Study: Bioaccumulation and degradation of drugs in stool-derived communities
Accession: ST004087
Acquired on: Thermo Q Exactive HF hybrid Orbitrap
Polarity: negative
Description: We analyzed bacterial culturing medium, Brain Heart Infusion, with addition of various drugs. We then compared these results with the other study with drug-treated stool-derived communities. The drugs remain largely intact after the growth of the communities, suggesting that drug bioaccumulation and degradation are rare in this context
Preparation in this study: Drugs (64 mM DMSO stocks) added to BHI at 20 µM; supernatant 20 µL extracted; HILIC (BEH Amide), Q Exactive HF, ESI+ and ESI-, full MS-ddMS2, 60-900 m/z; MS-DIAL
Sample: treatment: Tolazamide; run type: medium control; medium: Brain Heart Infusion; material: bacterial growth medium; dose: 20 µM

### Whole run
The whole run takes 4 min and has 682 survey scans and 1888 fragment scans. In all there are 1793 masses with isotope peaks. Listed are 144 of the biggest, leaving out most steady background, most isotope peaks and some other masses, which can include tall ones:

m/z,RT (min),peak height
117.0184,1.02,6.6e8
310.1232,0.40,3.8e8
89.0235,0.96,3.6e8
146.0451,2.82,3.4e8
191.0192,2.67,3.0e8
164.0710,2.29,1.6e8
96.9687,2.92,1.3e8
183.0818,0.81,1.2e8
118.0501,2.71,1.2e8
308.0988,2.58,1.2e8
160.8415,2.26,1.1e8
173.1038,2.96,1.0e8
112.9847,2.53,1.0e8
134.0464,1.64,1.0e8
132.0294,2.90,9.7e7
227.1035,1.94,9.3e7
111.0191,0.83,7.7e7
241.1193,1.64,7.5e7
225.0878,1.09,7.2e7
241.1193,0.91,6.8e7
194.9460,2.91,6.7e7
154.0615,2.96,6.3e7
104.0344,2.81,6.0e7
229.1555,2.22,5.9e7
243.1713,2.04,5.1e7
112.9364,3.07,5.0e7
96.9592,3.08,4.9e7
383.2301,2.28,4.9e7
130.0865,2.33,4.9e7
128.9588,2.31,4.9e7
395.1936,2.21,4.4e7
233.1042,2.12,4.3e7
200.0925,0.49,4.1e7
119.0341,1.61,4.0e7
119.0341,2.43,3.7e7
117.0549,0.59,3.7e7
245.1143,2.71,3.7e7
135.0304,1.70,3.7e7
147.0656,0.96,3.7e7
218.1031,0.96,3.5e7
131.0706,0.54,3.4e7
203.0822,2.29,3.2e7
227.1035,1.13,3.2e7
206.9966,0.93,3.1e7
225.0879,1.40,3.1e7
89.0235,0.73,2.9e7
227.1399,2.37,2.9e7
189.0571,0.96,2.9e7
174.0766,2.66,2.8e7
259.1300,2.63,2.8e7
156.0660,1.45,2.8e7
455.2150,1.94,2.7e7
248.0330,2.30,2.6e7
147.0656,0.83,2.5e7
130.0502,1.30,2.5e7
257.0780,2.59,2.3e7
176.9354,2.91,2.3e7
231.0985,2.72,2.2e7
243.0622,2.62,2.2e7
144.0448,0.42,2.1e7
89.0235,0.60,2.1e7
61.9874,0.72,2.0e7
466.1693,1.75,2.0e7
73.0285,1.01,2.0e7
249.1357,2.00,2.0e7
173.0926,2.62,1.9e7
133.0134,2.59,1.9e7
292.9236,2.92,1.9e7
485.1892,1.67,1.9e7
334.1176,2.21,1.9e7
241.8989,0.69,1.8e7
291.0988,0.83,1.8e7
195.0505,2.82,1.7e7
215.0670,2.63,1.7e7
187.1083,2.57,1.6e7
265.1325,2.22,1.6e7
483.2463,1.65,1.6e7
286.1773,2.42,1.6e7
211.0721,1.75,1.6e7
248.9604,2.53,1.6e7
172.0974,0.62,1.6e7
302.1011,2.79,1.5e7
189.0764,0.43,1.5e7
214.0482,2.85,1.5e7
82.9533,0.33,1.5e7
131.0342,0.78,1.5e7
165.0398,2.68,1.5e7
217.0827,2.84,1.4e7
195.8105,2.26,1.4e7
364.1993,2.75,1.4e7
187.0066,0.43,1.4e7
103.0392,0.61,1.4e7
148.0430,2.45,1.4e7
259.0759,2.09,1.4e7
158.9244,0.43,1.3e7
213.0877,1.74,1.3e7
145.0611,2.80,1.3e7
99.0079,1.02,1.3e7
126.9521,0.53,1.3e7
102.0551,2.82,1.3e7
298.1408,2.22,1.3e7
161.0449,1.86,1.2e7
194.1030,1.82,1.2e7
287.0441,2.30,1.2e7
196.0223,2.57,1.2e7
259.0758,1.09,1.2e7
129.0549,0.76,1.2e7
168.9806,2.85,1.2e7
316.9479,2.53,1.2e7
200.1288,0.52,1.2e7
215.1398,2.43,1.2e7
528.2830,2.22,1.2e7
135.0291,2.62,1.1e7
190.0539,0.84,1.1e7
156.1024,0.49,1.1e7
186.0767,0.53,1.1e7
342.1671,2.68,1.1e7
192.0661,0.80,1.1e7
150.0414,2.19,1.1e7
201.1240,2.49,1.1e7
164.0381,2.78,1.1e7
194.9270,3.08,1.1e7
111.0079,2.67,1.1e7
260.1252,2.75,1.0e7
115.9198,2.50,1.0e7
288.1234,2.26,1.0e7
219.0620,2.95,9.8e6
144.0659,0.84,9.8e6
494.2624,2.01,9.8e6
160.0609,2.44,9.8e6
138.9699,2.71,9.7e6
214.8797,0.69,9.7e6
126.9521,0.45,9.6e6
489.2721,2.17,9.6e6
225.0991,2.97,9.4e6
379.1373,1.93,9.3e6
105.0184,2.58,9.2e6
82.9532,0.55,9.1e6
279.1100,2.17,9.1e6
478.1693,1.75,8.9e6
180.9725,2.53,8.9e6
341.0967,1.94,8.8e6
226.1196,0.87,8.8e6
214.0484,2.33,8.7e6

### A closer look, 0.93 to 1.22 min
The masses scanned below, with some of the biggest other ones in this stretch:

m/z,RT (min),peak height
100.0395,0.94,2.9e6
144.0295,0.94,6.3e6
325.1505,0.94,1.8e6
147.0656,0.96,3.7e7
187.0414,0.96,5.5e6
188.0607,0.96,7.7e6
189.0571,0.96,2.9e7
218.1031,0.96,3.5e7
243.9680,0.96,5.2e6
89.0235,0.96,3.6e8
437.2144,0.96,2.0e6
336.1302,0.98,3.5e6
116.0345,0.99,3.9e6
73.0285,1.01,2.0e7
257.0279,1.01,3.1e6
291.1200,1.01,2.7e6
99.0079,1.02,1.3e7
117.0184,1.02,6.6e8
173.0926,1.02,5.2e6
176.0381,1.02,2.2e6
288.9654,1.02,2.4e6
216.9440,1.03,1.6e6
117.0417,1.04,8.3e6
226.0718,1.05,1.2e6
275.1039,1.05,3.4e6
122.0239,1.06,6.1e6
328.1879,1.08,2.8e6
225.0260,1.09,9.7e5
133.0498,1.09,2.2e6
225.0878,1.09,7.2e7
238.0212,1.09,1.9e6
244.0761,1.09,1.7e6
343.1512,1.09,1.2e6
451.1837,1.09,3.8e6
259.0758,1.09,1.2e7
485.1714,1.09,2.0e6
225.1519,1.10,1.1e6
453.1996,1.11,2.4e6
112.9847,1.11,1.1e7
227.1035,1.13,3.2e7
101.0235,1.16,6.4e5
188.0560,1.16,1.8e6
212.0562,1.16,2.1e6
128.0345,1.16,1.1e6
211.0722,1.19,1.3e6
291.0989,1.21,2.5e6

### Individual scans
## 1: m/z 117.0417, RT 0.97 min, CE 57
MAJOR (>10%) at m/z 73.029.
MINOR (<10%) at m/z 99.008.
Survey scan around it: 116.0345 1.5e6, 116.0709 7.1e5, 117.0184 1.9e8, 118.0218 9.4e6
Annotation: Tentative composition C2H5N4O2-. This scan alone may not settle the call. (p = 0.75) The spectrum may be mixed.
Chance of each structure for C2H6N4O2 [M-H]-:
- Biurea, NC(=O)NNC(N)=O, p=18%
- not listed, p=82%

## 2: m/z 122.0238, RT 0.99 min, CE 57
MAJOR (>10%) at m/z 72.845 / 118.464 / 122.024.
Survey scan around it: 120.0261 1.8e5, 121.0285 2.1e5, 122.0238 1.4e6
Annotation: Tentative composition C6H4NO2-. This scan alone may not settle the call. Much of the strong signal is not assigned to this ion.

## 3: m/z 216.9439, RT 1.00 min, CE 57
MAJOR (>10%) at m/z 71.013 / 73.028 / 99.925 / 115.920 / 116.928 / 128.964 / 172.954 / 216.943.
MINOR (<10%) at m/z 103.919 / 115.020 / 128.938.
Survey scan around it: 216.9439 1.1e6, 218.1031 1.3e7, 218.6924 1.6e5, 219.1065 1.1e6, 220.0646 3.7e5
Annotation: Likely inorganic or metal-containing ion. (p = 0.80)

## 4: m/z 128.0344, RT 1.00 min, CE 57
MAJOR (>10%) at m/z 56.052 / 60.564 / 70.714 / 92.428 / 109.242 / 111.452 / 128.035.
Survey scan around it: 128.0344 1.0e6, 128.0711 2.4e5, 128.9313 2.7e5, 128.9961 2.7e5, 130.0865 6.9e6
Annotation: Composition C5H6NO3-; not identified further. This scan alone may not settle the call.

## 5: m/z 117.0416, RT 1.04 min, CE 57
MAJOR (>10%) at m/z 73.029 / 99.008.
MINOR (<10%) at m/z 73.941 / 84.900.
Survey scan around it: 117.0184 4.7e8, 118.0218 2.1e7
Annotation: Likely multiply charged ion. Another ion of the same compound would help confirm this. (p = 0.90) The spectrum may be mixed.

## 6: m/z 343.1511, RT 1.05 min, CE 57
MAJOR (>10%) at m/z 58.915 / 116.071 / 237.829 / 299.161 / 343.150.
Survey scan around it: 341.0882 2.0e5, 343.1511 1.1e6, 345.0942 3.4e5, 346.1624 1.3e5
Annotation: Tentative composition C15H23N2O7-. This scan alone may not settle the call. (p = 0.69).
Peaks:
- 343.150 C15H23N2O7- (precursor)
- 299.161 C14H23N2O5-
- 116.071 C5H10NO2-

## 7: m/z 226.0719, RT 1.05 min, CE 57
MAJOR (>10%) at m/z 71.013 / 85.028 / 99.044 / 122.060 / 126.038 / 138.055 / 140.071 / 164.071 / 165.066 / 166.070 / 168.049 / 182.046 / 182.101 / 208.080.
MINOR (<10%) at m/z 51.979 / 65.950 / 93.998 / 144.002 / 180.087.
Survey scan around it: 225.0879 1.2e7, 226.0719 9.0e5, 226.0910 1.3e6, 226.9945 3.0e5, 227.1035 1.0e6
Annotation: Composition C10H12NO5-; not identified further. Another ion of the same compound would help confirm this. The spectrum may be mixed.

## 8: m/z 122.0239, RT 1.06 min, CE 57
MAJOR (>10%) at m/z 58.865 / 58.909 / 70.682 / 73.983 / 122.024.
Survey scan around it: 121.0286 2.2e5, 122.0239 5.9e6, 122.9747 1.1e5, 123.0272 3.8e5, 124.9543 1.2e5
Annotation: Tentative composition C6H4NO2-. This scan alone may not settle the call.

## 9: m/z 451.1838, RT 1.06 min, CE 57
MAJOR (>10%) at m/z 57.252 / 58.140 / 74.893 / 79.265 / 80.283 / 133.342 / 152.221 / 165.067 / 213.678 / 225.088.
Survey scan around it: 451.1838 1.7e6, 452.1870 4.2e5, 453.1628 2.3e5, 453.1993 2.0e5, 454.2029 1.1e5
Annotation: Composition C20H27N4O8-; not identified further. Another ion of the same compound would help confirm this. Much of the strong signal is not assigned to this ion.

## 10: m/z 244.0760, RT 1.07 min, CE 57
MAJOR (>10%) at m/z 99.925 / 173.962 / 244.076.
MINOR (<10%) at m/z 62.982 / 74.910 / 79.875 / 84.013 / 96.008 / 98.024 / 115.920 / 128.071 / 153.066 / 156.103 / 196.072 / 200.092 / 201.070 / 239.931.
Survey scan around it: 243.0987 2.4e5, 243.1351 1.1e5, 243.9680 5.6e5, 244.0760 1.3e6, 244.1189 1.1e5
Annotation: C9H14N3O3S-; most likely C9H15N3O3S as [M-H]-. No structure assigned. Much of the strong signal is not assigned to this ion.

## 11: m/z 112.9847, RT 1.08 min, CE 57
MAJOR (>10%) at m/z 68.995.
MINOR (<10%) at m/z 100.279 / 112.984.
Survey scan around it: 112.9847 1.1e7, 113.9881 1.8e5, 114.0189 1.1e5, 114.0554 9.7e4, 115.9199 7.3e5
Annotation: Likely Trifluoroacetic acid, O=C(O)C(F)(F)F (C2HF3O2, [M-H]-). (p = 0.76). Class: Carboxylic acids and derivatives. This scan alone may not settle the call.
Peaks:
- 112.984 C2F3O2- (precursor)
- 68.995 CF3-
Chance of each structure for C2HF3O2 [M-H]-:
- Trifluoroacetic acid, O=C(O)C(F)(F)F, p=76%
- not listed, p=24%

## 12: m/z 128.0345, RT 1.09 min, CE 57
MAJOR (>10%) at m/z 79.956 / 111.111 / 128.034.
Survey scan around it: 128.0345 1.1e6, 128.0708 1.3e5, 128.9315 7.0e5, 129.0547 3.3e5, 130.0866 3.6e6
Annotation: Composition C5H6NO3-; not identified further. This scan alone may not settle the call.

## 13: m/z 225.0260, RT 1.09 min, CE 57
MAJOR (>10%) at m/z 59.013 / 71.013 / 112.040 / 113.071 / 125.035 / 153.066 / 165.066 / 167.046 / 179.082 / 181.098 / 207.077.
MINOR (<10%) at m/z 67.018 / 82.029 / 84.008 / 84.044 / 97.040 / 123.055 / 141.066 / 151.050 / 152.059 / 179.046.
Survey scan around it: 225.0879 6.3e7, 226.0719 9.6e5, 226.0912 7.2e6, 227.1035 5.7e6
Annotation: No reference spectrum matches. No confident formula. The spectrum may be mixed.

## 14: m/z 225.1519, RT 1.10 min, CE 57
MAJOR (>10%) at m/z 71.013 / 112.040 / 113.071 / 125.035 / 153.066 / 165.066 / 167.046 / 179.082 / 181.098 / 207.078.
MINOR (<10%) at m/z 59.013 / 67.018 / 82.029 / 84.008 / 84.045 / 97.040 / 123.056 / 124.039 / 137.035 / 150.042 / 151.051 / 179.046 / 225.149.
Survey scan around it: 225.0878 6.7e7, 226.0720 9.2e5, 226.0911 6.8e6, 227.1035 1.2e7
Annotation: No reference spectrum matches. No confident formula. The spectrum may be mixed.

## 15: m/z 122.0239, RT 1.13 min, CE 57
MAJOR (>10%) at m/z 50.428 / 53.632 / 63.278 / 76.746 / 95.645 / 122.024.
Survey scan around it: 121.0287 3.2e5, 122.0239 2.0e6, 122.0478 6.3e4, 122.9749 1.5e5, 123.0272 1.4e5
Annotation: Tentative composition C6H4NO2-. This scan alone may not settle the call. Much of the strong signal is not assigned to this ion.

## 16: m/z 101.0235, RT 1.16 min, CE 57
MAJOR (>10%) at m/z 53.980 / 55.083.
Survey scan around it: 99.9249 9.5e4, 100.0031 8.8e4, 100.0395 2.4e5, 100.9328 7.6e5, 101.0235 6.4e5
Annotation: Tentative composition C4H5O3-. Another ion of the same compound would help confirm this. The spectrum may be mixed.

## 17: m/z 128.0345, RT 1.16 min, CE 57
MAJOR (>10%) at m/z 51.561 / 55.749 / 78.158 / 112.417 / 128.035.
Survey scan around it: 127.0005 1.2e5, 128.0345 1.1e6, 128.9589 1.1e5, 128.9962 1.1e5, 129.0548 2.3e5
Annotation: Composition C5H6NO3-; not identified further. This scan alone may not settle the call.

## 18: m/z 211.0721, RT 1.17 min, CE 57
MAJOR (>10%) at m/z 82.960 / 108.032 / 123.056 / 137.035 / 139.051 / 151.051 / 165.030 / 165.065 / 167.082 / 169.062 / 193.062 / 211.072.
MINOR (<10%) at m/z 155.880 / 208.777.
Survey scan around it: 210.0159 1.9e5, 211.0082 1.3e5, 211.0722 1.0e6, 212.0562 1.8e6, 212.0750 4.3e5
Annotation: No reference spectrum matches. No confident formula. Neutral losses: H2O to 193.062, CO2 to 167.082, C2H6O to 165.030, C2H4O2 to 151.051.

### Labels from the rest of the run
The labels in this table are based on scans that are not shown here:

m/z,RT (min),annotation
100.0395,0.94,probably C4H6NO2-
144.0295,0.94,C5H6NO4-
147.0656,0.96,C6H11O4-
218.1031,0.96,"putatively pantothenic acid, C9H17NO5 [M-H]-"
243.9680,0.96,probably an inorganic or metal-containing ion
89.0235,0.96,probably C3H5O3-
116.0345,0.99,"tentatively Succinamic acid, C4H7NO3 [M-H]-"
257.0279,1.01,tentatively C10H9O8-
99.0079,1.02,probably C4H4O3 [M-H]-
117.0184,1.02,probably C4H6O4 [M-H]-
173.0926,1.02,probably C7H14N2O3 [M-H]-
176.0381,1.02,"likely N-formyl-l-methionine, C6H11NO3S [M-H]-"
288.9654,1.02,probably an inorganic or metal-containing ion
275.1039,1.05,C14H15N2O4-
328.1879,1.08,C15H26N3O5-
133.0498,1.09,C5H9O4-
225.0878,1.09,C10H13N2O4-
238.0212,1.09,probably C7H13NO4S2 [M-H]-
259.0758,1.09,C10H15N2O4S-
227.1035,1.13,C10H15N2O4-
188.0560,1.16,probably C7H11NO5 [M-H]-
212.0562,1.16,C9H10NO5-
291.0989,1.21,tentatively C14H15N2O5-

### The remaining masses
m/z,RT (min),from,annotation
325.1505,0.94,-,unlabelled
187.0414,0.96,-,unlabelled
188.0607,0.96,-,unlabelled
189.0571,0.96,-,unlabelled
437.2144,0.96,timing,probably [2M-H]- of the molecule that gives 218.1031 (putatively pantothenic acid)
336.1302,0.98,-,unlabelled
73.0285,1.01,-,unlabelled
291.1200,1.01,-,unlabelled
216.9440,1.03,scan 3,probably an inorganic or metal-containing ion
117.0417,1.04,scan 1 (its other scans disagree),tentatively C2H5N4O2- (the spectrum may be mixed)
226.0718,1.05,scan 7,probably C10H12NO5- (the spectrum may be mixed)
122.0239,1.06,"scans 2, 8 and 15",tentatively C6H4NO2- (the spectrum may be mixed)
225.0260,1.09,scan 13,unlabelled
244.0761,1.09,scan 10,probably C9H15N3O3S [M-H]- (the spectrum may be mixed)
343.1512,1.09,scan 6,tentatively C15H23N2O7-
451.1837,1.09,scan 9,probably C20H27N4O8- (the spectrum may be mixed)
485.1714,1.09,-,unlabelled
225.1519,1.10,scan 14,unlabelled
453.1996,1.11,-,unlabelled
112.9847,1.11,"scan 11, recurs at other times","likely Trifluoroacetic acid, C2HF3O2 [M-H]-, usually a lab contaminant (perhaps background, or a peak's tail)"
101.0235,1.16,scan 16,tentatively C4H5O3- (the spectrum may be mixed)
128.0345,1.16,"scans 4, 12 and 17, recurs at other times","probably C5H6NO3- (perhaps background, or a peak's tail)"
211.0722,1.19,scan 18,unlabelled

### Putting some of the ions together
- At 0.96 min, 2 masses probably come from one molecule, putatively pantothenic acid (C9H17NO5): 218.1031 [M-H]- and 437.2144 [2M-H]-.